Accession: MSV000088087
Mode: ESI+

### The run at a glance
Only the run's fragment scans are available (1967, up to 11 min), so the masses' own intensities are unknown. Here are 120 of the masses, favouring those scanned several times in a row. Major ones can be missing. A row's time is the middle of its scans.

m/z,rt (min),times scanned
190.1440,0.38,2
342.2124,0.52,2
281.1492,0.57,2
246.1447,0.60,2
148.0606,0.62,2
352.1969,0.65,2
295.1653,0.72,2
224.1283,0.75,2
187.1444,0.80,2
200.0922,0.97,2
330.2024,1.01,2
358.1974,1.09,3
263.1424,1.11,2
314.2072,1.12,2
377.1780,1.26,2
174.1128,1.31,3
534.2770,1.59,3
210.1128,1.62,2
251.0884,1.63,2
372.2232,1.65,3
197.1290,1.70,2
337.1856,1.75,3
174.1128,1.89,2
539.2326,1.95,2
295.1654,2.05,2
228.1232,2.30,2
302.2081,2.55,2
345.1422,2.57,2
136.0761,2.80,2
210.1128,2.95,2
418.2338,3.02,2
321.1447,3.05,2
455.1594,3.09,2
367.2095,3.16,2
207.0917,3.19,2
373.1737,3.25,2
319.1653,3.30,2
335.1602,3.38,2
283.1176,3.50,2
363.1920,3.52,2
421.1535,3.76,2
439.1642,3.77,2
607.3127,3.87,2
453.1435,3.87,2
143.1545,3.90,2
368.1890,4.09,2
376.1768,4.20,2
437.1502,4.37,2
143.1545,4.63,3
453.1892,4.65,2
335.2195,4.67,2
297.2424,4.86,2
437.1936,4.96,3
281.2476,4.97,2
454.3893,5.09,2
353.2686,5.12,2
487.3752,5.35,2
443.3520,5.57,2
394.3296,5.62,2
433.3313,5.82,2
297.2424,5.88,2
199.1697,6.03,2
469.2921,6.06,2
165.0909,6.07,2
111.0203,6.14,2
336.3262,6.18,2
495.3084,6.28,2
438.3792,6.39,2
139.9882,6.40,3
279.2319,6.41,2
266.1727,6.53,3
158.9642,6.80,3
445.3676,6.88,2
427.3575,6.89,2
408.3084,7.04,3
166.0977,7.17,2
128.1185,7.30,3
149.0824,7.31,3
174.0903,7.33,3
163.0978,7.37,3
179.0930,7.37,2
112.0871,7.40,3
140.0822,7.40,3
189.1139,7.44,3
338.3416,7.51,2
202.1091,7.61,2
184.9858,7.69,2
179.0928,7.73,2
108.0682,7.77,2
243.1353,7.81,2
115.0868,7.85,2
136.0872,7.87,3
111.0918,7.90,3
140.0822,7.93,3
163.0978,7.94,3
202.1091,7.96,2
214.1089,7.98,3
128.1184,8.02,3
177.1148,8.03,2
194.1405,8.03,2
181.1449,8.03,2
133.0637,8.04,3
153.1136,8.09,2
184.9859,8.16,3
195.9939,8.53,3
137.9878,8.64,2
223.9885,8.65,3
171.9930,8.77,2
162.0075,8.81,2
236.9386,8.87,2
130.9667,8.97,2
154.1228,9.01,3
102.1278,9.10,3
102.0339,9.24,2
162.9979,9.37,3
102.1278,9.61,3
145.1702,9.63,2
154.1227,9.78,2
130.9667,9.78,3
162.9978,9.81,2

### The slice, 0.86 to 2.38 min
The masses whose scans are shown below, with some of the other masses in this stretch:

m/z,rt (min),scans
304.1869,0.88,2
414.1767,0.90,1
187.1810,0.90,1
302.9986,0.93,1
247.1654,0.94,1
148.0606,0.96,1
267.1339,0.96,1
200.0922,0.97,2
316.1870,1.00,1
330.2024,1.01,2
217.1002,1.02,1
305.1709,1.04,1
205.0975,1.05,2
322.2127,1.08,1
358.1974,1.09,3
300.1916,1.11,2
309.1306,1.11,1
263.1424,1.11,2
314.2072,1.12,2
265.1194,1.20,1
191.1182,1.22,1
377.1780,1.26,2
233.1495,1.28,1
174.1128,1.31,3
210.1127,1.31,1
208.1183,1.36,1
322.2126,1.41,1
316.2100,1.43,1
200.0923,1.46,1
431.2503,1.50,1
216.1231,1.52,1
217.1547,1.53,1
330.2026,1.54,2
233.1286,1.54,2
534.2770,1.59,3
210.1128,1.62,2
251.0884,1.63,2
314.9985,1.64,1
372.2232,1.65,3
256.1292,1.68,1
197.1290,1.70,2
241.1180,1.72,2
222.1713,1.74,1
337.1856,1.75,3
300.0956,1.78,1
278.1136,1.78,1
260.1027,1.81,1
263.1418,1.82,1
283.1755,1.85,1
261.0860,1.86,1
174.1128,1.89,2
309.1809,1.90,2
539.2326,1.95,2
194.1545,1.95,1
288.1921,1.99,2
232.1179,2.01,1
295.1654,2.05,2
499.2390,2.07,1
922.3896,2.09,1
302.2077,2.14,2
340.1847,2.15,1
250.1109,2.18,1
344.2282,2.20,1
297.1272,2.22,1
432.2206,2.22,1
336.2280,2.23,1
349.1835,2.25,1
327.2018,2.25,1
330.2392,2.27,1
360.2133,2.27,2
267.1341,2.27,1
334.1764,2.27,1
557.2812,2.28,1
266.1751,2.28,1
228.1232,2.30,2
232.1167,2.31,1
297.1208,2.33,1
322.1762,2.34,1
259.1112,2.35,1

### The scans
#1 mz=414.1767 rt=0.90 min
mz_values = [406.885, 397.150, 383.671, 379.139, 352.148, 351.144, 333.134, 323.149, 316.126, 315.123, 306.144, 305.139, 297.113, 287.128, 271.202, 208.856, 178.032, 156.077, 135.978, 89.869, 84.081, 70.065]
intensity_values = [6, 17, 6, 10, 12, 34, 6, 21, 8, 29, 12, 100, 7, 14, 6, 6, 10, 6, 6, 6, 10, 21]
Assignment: Composition C19H28NO9+; not identified further. (p = 1.00).
Peak formulas, by exact mass: 287.128 = C17H19O4+ | 297.113 = C18H17O4+ | 305.139 = C17H21O5+ | 315.123 = C18H19O5+ | 323.149 = C17H23O6+ (C2H5NO3 lost) | 333.134 = C18H21O6+ | 351.144 = C18H23O7+ (CH5NO2 lost) | 379.139 = C19H23O8+ (H2O + NH3 lost) | 397.150 = C19H25O9+ (NH3 lost)

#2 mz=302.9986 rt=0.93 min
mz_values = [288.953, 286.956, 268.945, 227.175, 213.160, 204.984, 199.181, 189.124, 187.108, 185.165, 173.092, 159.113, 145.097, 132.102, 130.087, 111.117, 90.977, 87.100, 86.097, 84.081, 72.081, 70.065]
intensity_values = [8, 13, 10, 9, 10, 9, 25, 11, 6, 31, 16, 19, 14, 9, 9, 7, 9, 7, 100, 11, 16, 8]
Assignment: Fragments with one fitting formula: 86.097 C5H12N+, 84.081 C5H10N+, 72.081 C4H10N+, 70.065 C4H8N+.

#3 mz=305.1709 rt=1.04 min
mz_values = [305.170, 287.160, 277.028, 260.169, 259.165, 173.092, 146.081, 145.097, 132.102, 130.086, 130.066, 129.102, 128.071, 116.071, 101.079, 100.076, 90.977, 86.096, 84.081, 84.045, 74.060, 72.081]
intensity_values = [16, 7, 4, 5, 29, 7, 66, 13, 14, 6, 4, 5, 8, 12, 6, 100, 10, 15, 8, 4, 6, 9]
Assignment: Ion C13H25N2O6+, likely [M+H]+ of C13H24N2O6; structure open. (p = 0.97). Class: Carboxylic acids and derivatives.
Ranked candidates for C13H24N2O6 [M+H]+: CCC(C)C(NC(=O)C(NC(C)C(=O)O)C(C)O)C(=O)O (in silico) 5% | CCC(C)C(NC(=O)C(C)NC(C(=O)O)C(C)O)C(=O)O (in silico) 5% | other 90%
Peak formulas, by exact mass: 72.081 = C4H10N+ | 74.060 = C3H8NO+ | 84.045 = C4H6NO+ | 84.081 = C5H10N+ | 86.096 = C5H12N+ | 100.076 = C5H10NO+ | 116.071 = C5H10NO2+ | 128.071 = C6H10NO2+ | 129.102 = C6H13N2O+ | 130.066 = C9H8N+ | 130.086 = C6H12NO2+ | 132.102 = C6H14NO2+ | 145.097 = C6H13N2O2+ | 146.081 = C6H12NO3+ | 173.092 = C7H13N2O3+ | 259.165 = C12H23N2O4+ (CH2O2 lost) | 287.160 = C13H23N2O5+ (H2O lost) | 305.170 = precursor

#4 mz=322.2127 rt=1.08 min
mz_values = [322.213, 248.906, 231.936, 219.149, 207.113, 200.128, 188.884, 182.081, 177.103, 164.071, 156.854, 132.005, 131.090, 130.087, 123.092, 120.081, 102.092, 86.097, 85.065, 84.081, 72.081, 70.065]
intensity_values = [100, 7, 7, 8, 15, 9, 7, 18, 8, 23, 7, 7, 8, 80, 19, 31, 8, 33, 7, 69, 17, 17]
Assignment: Tentative composition C17H28N3O3+. Another ion of the same compound would help confirm this. (p = 0.82).
Peak formulas, by exact mass: 70.065 = C4H8N+ | 72.081 = C4H10N+ | 84.081 = C5H10N+ | 85.065 = C5H9O+ | 86.097 = C5H12N+ | 102.092 = C5H12NO+ | 120.081 = C8H10N+ | 123.092 = C7H11N2+ | 130.087 = C6H12NO2+ | 164.071 = C9H10NO2+ | 177.103 = C10H13N2O+ | 182.081 = C9H12NO3+ | 200.128 = C10H18NO3+ | 207.113 = C11H15N2O2+ | 219.149 = C13H19N2O+ | 322.213 = precursor

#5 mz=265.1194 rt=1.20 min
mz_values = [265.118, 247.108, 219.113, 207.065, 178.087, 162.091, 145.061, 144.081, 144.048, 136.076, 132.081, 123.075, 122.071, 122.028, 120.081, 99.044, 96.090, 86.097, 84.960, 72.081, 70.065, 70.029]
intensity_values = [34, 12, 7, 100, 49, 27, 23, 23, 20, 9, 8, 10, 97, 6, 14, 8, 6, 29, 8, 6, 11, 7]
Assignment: Fragments with one fitting formula: 145.061 C5H9N2O3+, 144.081 C10H10N+, 136.076 C8H10NO+, 132.081 C9H10N+, 122.071 C6H8N3+, 120.081 C8H10N+, 99.044 C5H7O2+, 86.097 C5H12N+, 72.081 C4H10N+, 70.065 C4H8N+, 70.029 C3H4NO+.

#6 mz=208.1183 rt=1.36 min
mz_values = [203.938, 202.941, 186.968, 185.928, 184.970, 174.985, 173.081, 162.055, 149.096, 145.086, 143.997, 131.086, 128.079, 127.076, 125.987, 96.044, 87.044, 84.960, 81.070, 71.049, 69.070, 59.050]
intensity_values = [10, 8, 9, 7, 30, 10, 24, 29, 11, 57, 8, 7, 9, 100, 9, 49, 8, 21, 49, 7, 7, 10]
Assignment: Composition C8H18NO5+; not identified further. (p = 0.98).
Peak formulas, by exact mass: 59.050 = C3H7O+ | 69.070 = C5H9+ | 71.049 = C4H7O+ | 81.070 = C6H9+ | 87.044 = C4H7O2+ | 127.076 = C7H11O2+ | 145.086 = C7H13O3+ (CH5NO2 lost) | 173.081 = C8H13O4+ (H2O + NH3 lost)

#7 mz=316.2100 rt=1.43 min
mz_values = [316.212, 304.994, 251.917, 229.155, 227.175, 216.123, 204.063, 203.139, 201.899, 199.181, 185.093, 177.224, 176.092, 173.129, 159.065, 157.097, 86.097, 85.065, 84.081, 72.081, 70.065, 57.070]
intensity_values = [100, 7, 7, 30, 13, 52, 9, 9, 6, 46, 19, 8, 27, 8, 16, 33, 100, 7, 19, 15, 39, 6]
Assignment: Fragments with one fitting formula: 86.097 C5H12N+, 85.065 C5H9O+, 84.081 C5H10N+, 72.081 C4H10N+, 70.065 C4H8N+, 57.070 C4H9+.

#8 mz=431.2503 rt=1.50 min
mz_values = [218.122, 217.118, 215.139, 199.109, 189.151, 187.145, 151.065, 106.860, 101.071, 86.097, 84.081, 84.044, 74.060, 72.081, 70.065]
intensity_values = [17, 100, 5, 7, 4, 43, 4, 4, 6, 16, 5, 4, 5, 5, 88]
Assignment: Ion C19H35N4O7+, likely [M+H]+ of C19H34N4O7; structure open. (p = 0.98).
Ranked candidates for C19H34N4O7 [M+H]+: CCC(C)C(N)C(=O)NC(C(=O)N1CCCC1C(=O)NC(C(=O)O)C(C)O)C(C)O (in silico) 20% | other 80%
Peak formulas, by exact mass: 70.065 = C4H8N+ | 72.081 = C4H10N+ | 74.060 = C3H8NO+ | 84.044 = C4H6NO+ | 84.081 = C5H10N+ | 86.097 = C5H12N+ | 101.071 = C4H9N2O+ | 187.145 = C9H19N2O2+ | 199.109 = C9H15N2O3+ | 215.139 = C10H19N2O3+ | 217.118 = C9H17N2O4+

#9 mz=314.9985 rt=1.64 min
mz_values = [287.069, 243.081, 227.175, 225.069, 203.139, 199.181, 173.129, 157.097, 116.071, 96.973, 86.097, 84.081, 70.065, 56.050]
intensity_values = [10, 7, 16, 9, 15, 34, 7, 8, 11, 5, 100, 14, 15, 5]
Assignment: Fragments with one fitting formula: 86.097 C5H12N+, 84.081 C5H10N+, 70.065 C4H8N+.

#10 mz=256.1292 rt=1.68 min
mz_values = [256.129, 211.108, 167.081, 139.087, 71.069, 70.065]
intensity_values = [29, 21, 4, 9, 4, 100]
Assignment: Composition C11H18N3O4+; not identified further. (p = 0.90).
Peak formulas, by exact mass: 70.065 = C4H8N+ | 139.087 = C7H11N2O+ | 167.081 = C8H11N2O2+ (C3H7NO2 lost) | 211.108 = C10H15N2O3+ (CH3NO lost) | 256.129 = precursor

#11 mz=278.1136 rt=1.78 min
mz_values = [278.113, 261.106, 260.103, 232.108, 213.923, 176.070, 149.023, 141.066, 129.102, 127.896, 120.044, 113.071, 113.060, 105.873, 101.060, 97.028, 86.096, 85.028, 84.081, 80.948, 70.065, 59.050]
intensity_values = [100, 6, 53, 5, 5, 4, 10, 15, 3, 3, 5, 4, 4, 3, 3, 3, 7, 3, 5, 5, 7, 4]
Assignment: Composition C13H16N3O4+; not identified further. (p = 0.99).
Peak formulas, by exact mass: 59.050 = C3H7O+ | 70.065 = C4H8N+ | 84.081 = C5H10N+ | 85.028 = C4H5O2+ | 86.096 = C5H12N+ | 97.028 = C5H5O2+ | 101.060 = C5H9O2+ | 113.060 = C6H9O2+ | 113.071 = C5H9N2O+ | 120.044 = C7H6NO+ | 141.066 = C6H9N2O2+ | 149.023 = C8H5O3+ | 176.070 = C10H10NO2+ | 232.108 = C12H14N3O2+ (CH2O2 lost) | 260.103 = C13H14N3O3+ (H2O lost) | 278.113 = precursor

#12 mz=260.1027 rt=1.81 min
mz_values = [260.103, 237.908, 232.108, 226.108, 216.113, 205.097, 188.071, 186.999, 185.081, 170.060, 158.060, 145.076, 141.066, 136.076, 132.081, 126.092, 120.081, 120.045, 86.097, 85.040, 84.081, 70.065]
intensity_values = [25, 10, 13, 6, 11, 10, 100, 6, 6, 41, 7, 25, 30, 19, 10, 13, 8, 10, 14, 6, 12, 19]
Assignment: Tentative composition C13H14N3O3+. Another ion of the same compound would help confirm this. (p = 0.88).
Peak formulas, by exact mass: 70.065 = C4H8N+ | 84.081 = C5H10N+ | 85.040 = C3H5N2O+ | 120.045 = C7H6NO+ | 120.081 = C8H10N+ | 132.081 = C9H10N+ | 136.076 = C8H10NO+ | 141.066 = C6H9N2O2+ | 145.076 = C9H9N2+ | 158.060 = C10H8NO+ | 170.060 = C11H8NO+ (C2H6N2O2 lost) | 188.071 = C11H10NO2+ (C2H4N2O lost) | 205.097 = C11H13N2O2+ (C2HNO lost) | 216.113 = C12H14N3O+ (CO2 lost) | 232.108 = C12H14N3O2+ (CO lost) | 260.103 = precursor

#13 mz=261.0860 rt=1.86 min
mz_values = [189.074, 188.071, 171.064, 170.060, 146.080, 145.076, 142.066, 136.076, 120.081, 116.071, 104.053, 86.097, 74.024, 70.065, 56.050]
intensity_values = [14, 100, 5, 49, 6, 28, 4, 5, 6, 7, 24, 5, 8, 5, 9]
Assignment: Tentatively O=C(O)C1Cc2c([nH]c3ccccc23)C(C(=O)O)N1 (C13H12N2O4, [M+H]+). (p = 0.52).
Ranked candidates for C13H12N2O4 [M+H]+: O=C(O)C1Cc2c([nH]c3ccccc23)C(C(=O)O)N1 52% | O=CC(=O)NC(Cc1c[nH]c2ccccc12)C(=O)O (in silico) 3% | other 45%
Peak formulas, by exact mass: 56.050 = C3H6N+ | 70.065 = C4H8N+ | 74.024 = C2H4NO2+ | 120.081 = C8H10N+ | 136.076 = C8H10NO+ | 142.066 = C10H8N+ | 145.076 = C9H9N2+ | 170.060 = C11H8NO+ (C2H5NO3 lost) | 188.071 = C11H10NO2+ (C2H3NO2 lost)

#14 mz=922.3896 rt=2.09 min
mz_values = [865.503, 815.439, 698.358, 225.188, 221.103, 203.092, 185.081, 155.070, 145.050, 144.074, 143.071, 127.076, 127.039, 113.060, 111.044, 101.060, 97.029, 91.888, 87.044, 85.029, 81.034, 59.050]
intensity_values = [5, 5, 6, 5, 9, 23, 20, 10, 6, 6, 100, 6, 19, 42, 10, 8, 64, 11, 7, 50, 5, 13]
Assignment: Fragments with one fitting formula: 155.070 C8H11O3+, 143.071 C7H11O3+, 127.076 C7H11O2+, 127.039 C6H7O3+, 113.060 C6H9O2+, 111.044 C6H7O2+, 101.060 C5H9O2+, 97.029 C5H5O2+, 87.044 C4H7O2+, 85.029 C4H5O2+.

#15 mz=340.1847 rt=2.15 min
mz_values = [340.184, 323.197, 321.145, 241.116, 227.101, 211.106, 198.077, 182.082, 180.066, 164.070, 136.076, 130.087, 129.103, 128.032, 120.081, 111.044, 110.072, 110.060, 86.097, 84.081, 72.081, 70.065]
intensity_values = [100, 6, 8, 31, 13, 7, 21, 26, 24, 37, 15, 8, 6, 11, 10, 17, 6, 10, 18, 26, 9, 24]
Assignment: Ion C14H27N3NaO5+, likely [M+Na]+ of C14H27N3O5; structure open. (p = 0.92).
Peak formulas, by exact mass: 70.065 = C4H8N+ | 72.081 = C4H10N+ | 84.081 = C5H10N+ | 86.097 = C5H12N+ | 110.060 = C6H8NO+ | 110.072 = C5H8N3+ | 111.044 = C6H7O2+ | 120.081 = C8H10N+ | 128.032 = C3H7NNaO3+ | 129.103 = C6H13N2O+ | 130.087 = C6H12NO2+ | 136.076 = C8H10NO+ | 164.070 = C9H10NO2+ | 180.066 = C9H10NO3+ | 182.082 = C9H12NO3+ | 198.077 = C9H12NO4+ | 211.106 = C8H16N2NaO3+ | 227.101 = C8H16N2NaO4+ | 241.116 = C9H18N2NaO4+ (C5H9NO lost) | 340.184 = precursor

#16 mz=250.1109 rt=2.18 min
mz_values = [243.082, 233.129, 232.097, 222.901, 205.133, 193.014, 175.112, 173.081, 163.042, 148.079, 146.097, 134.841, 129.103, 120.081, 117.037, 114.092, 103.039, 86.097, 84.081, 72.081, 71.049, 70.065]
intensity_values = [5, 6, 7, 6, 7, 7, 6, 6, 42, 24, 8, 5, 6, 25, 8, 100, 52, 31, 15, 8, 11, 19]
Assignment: Ion C10H20NO4S+, likely [M+H]+ of C10H19NO4S; structure open. (p = 0.80).
Peak formulas, by exact mass: 70.065 = C4H8N+ | 71.049 = C4H7O+ | 72.081 = C4H10N+ | 84.081 = C5H10N+ | 86.097 = C5H12N+ | 103.039 = C4H7O3+ | 114.092 = C6H12NO+ | 117.037 = C5H9OS+ | 120.081 = C8H10N+ | 146.097 = C10H12N+ | 148.079 = C6H14NOS+ | 163.042 = C6H11O3S+ (C4H9NO lost) | 173.081 = C8H13O4+ (C2H7NS lost)

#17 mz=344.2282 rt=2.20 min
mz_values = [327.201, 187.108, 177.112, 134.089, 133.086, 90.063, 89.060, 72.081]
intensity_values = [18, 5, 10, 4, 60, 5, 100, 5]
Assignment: [M+NH4]+ of C14H30O8: heptaethylene glycol, OCCOCCOCCOCCOCCOCCOCCO. (p = 0.96). Class: Organooxygen compounds.
Ranked candidates for C14H30O8 [M+NH4]+: heptaethylene glycol, OCCOCCOCCOCCOCCOCCOCCO 96% | other 4%
Peak formulas, by exact mass: 89.060 = C4H9O2+ (*CCOCCO) | 133.086 = C6H13O3+ (*CCOCCOCCO) | 177.112 = C8H17O4+ (*CCOCCOCCOCCO) | 327.201 = C14H31O8+ (NH3 lost)

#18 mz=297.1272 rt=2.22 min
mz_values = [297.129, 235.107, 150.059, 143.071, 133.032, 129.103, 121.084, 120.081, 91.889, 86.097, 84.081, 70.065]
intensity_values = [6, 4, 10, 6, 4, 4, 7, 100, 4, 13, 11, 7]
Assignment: Level 3: C14H20N2O3S | [M+H]+ | H-Phe-Met-OH or isomer | CSCCC(NC(=O)C(N)Cc1ccccc1)C(=O)O. Compound class: Organic acids and derivatives / Carboxylic acids and derivatives.
Peak formulas, by exact mass: 70.065 = C4H8N+ | 84.081 = C5H10N+ | 86.097 = C5H12N+ | 120.081 = C8H10N+ | 133.032 = C5H9O2S+ | 150.059 = C5H12NO2S+ | 297.129 = precursor

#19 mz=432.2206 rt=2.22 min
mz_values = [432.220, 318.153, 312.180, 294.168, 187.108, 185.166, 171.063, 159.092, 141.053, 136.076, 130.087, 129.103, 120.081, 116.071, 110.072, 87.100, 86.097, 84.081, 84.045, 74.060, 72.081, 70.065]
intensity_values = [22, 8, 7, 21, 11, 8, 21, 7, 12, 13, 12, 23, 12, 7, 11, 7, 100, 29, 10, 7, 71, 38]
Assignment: Fragments with one fitting formula: 159.092 C10H11N2+, 136.076 C8H10NO+, 130.087 C6H12NO2+, 129.103 C6H13N2O+, 120.081 C8H10N+, 116.071 C5H10NO2+, 110.072 C5H8N3+, 86.097 C5H12N+, 84.081 C5H10N+, 84.045 C4H6NO+, 74.060 C3H8NO+, 72.081 C4H10N+, 70.065 C4H8N+.

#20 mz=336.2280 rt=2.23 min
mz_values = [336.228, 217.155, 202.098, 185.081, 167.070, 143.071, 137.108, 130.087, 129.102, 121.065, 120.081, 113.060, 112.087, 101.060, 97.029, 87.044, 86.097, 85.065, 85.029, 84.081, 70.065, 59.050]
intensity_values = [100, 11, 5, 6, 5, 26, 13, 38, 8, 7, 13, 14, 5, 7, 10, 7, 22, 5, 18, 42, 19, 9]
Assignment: Ion C18H30N3O3+, likely [M+H]+ of C18H29N3O3; structure open. A better scan would help confirm this. (p = 0.81).
Ranked candidates for C18H29N3O3 [M+H]+: CC(=O)NCCCCNCCCNC(=O)CCc1ccc(O)cc1 (in silico) 16% | other 84%
Peak formulas, by exact mass: 59.050 = C3H7O+ | 70.065 = C4H8N+ | 84.081 = C5H10N+ | 85.029 = C4H5O2+ | 85.065 = C5H9O+ | 86.097 = C5H12N+ | 87.044 = C4H7O2+ | 97.029 = C5H5O2+ | 101.060 = C5H9O2+ | 112.087 = C5H10N3+ | 113.060 = C6H9O2+ | 120.081 = C8H10N+ | 121.065 = C8H9O+ | 129.102 = C6H13N2O+ | 130.087 = C6H12NO2+ | 137.108 = C8H13N2+ | 143.071 = C7H11O3+ | 167.070 = C9H11O3+ | 217.155 = C10H21N2O3+ | 336.228 = precursor

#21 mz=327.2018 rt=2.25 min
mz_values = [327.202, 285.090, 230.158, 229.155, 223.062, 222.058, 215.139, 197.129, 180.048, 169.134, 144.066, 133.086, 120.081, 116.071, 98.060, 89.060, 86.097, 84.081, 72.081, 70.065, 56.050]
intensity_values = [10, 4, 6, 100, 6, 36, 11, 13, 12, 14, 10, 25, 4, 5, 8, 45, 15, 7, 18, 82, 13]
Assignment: Elutes with scan 17, and the two masses fit one molecule, C14H30O8, as [M+NH4]+ there and [M+H]+ here. From this scan alone: Fragments with one fitting formula: 169.134 C9H17N2O+, 144.066 C6H10NO3+, 133.086 C6H13O3+, 116.071 C5H10NO2+, 98.060 C5H8NO+, 89.060 C4H9O2+, 86.097 C5H12N+, 84.081 C5H10N+, 72.081 C4H10N+, 70.065 C4H8N+, 56.050 C3H6N+.

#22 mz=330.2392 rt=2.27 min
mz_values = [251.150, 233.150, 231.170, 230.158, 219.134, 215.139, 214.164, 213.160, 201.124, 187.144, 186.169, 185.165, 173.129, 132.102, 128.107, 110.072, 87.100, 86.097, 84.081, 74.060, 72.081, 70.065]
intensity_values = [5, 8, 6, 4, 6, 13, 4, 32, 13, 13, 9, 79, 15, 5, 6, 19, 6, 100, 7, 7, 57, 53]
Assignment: Ion C16H32N3O4+, likely [M+H]+ of C16H31N3O4; structure open. (p = 0.96).
Peak formulas, by exact mass: 70.065 = C4H8N+ | 72.081 = C4H10N+ | 74.060 = C3H8NO+ | 84.081 = C5H10N+ | 86.097 = C5H12N+ | 110.072 = C5H8N3+ | 128.107 = C7H14NO+ | 132.102 = C6H14NO2+ | 173.129 = C8H17N2O2+ | 185.165 = C10H21N2O+ | 187.144 = C9H19N2O2+ | 201.124 = C9H17N2O3+ | 213.160 = C11H21N2O2+ | 215.139 = C10H19N2O3+ | 219.134 = C9H19N2O4+ | 231.170 = C11H23N2O3+ (C5H9NO lost) | 233.150 = C10H21N2O4+ (C6H11N lost)

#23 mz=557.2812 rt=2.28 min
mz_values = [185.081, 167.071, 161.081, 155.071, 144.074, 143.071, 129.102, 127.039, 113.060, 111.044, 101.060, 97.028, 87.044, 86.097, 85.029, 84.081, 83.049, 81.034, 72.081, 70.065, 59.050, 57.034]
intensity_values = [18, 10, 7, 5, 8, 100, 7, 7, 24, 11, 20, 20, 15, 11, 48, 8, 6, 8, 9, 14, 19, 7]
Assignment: Ranked ion formulas (unconfirmed): C34H38FN2O4+, score 0.71. Top candidate: [M+H]+ of C34H37FN2O4. If C34H38FN2O4+: assigned ions: 185.081 C9H13O4+, 167.071 C9H11O3+, 161.081 C7H13O4+, 143.071 C7H11O3+, 129.102 C6H13N2O+, 127.039 C6H7O3+, 113.060 C6H9O2+, 111.044 C6H7O2+, 101.060 C5H9O2+, 97.028 C5H5O2+, 87.044 C4H7O2+, 86.097 C5H12N+, 85.029 C4H5O2+, 84.081 C5H10N+, 83.049 C5H7O+, 81.034 C5H5O+, 72.081 C4H10N+, 70.065 C4H8N+, 59.050 C3H7O+, 57.034 C3H5O+.

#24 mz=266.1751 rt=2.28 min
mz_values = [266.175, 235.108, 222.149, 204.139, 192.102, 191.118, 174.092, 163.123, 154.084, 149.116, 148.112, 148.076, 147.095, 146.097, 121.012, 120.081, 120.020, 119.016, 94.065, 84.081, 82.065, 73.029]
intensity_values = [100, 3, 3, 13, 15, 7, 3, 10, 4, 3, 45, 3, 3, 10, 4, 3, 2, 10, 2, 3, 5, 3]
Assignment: Composition C15H24NO3+; not identified further. (p = 0.99).
Peak formulas, by exact mass: 73.029 = C3H5O2+ | 82.065 = C5H8N+ | 84.081 = C5H10N+ | 94.065 = C6H8N+ | 120.081 = C8H10N+ | 146.097 = C10H12N+ | 148.076 = C9H10NO+ | 148.112 = C10H14N+ | 192.102 = C11H14NO2+ (C4H10O lost) | 204.139 = C13H18NO+ (C2H6O2 lost) | 222.149 = C13H20NO2+ (C2H4O lost) | 266.175 = precursor

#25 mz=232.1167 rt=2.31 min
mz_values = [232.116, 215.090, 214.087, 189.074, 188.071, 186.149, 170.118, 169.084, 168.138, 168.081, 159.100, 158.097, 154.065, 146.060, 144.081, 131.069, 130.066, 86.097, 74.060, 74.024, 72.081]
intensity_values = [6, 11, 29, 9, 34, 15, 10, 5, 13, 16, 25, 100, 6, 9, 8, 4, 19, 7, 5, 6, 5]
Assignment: Tentatively Tetrahydroharman-3-carboxylic acid, CC1NC(C(=O)O)Cc2c1[nH]c1ccccc21 (C13H14N2O2, [M+H]+). The selected precursor is its M+1 isotope peak. (p = 0.63)

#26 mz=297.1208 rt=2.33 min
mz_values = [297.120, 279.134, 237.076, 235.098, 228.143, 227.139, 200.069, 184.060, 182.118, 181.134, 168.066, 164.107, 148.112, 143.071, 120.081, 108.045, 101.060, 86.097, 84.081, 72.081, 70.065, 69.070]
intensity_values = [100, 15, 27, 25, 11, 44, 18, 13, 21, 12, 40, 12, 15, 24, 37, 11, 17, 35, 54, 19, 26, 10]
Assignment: Ion C15H18N2NaO3+, likely [M+Na]+ of C15H18N2O3; structure open. Another ion of the same compound would help confirm this. (p = 0.80).
Peak formulas, by exact mass: 69.070 = C5H9+ | 70.065 = C4H8N+ | 72.081 = C4H10N+ | 84.081 = C5H10N+ | 86.097 = C5H12N+ | 101.060 = C5H9O2+ | 108.045 = C6H6NO+ | 120.081 = C8H10N+ | 143.071 = C7H11O3+ | 148.112 = C10H14N+ | 164.107 = C10H14NO+ | 168.066 = C8H10NO3+ | 182.118 = C10H16NO2+ | 184.060 = C9H9N2NaO+• | 200.069 = C10H11NNaO2+ (C5H7NO lost) | 235.098 = C14H14NNaO+• | 237.076 = C13H12NNaO2+• | 297.120 = precursor

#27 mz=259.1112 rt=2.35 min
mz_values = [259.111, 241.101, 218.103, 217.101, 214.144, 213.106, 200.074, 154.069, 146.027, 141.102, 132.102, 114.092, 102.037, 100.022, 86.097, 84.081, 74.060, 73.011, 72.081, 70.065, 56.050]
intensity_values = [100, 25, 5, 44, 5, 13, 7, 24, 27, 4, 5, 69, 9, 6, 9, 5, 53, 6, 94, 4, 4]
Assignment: Ion C11H19N2O3S+, likely [M+H]+ of C11H18N2O3S; structure open. (p = 0.73).
Peak formulas, by exact mass: 56.050 = C3H6N+ | 70.065 = C4H8N+ | 72.081 = C4H10N+ | 73.011 = C3H5S+ | 74.060 = C3H8NO+ | 84.081 = C5H10N+ | 86.097 = C5H12N+ | 100.022 = C4H6NS+ | 102.037 = C4H8NS+ | 114.092 = C6H12NO+ | 132.102 = C6H14NO2+ | 141.102 = C7H13N2O+ | 146.027 = C5H8NO2S+ | 154.069 = C8H12NS+ | 200.074 = C9H14NO2S+ (C2H5NO lost) | 213.106 = C10H17N2OS+ (CH2O2 lost) | 217.101 = C9H17N2O2S+ (C2H2O lost) | 241.101 = C11H17N2O2S+ (H2O lost) | 259.111 = precursor

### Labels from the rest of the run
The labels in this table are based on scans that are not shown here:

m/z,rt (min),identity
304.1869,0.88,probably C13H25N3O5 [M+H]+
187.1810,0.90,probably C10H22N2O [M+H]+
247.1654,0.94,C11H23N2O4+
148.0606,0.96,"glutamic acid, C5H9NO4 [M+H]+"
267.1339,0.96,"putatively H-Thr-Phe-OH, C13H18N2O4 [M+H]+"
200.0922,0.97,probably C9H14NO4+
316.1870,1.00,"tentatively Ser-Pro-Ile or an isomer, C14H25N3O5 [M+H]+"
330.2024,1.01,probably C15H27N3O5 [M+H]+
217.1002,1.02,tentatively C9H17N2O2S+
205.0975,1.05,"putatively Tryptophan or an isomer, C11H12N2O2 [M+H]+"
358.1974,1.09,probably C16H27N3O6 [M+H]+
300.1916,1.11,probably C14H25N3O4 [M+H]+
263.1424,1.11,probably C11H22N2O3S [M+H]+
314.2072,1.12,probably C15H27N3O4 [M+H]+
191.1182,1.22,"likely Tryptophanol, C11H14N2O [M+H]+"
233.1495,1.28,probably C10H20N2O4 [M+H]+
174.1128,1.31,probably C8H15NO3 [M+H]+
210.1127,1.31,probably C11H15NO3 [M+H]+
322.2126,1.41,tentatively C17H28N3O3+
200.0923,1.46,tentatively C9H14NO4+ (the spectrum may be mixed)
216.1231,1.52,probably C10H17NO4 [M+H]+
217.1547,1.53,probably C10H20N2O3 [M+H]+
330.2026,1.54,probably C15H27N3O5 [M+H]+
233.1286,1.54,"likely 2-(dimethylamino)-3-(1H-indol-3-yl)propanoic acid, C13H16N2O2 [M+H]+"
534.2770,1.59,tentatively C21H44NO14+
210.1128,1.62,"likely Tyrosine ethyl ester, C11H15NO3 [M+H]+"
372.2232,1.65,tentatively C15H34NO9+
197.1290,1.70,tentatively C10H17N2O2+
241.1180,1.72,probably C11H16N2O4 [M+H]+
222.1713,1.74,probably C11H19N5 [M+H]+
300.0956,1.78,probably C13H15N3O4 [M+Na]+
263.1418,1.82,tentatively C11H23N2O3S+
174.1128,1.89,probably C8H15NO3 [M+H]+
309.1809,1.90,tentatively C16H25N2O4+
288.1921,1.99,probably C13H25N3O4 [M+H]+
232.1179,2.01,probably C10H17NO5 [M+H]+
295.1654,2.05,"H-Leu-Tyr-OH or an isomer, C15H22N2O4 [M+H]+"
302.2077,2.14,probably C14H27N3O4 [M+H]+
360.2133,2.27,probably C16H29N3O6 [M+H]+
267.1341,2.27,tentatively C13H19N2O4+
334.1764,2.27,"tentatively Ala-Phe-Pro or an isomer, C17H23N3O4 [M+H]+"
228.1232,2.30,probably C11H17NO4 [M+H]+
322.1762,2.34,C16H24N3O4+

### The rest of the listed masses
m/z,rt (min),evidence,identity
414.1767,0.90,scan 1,C19H28NO9+
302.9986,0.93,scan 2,no label
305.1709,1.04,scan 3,probably C13H24N2O6 [M+H]+
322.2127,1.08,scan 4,tentatively C17H28N3O3+
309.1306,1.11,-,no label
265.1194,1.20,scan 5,no label
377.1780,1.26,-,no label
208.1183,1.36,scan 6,C8H18NO5+
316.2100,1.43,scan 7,no label
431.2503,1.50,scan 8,probably C19H34N4O7 [M+H]+
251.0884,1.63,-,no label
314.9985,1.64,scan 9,no label
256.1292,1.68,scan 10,C11H18N3O4+
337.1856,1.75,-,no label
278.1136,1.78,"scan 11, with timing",probably [M+H]+ of the molecule that gives 300.0956 (C13H15N3O4)
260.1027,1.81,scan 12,tentatively C13H14N3O3+
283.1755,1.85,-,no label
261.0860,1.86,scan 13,"tentatively O=C(O)C1Cc2c([nH]c3ccccc23)C(C(=O)O)N1, C13H12N2O4 [M+H]+"
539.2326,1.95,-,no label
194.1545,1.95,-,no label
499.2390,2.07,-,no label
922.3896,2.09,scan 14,no label
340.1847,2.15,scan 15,probably C14H27N3O5 [M+Na]+
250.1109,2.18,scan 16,probably C10H19NO4S [M+H]+
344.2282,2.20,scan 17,"heptaethylene glycol, C14H30O8 [M+NH4]+, usually a lab contaminant"
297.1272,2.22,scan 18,"tentatively H-Phe-Met-OH or an isomer, C14H20N2O3S [M+H]+"
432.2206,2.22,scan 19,no label
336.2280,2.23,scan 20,probably C18H29N3O3 [M+H]+
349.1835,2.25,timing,"probably [M+Na]+ of the molecule that gives 344.2282 (heptaethylene glycol), usually a lab contaminant"
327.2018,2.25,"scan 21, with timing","probably [M+H]+ of the molecule that gives 344.2282 (heptaethylene glycol), usually a lab contaminant"
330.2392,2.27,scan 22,probably C16H31N3O4 [M+H]+
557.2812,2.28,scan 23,no label
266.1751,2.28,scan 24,C15H24NO3+
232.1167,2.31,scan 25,perhaps an isotope peak of C13H15N2O2+
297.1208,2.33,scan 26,probably C15H18N2O3 [M+Na]+
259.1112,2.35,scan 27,probably C11H18N2O3S [M+H]+

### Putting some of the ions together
- At 1.78 min, 2 masses probably come from one molecule, C13H15N3O4: 300.0956 [M+Na]+ and 278.1136 [M+H]+.
- At 2.20 min, 3 masses probably come from one molecule, heptaethylene glycol (C14H30O8), usually a lab contaminant: 344.2282 [M+NH4]+, 327.2018 [M+H]+ and 349.1835 [M+Na]+.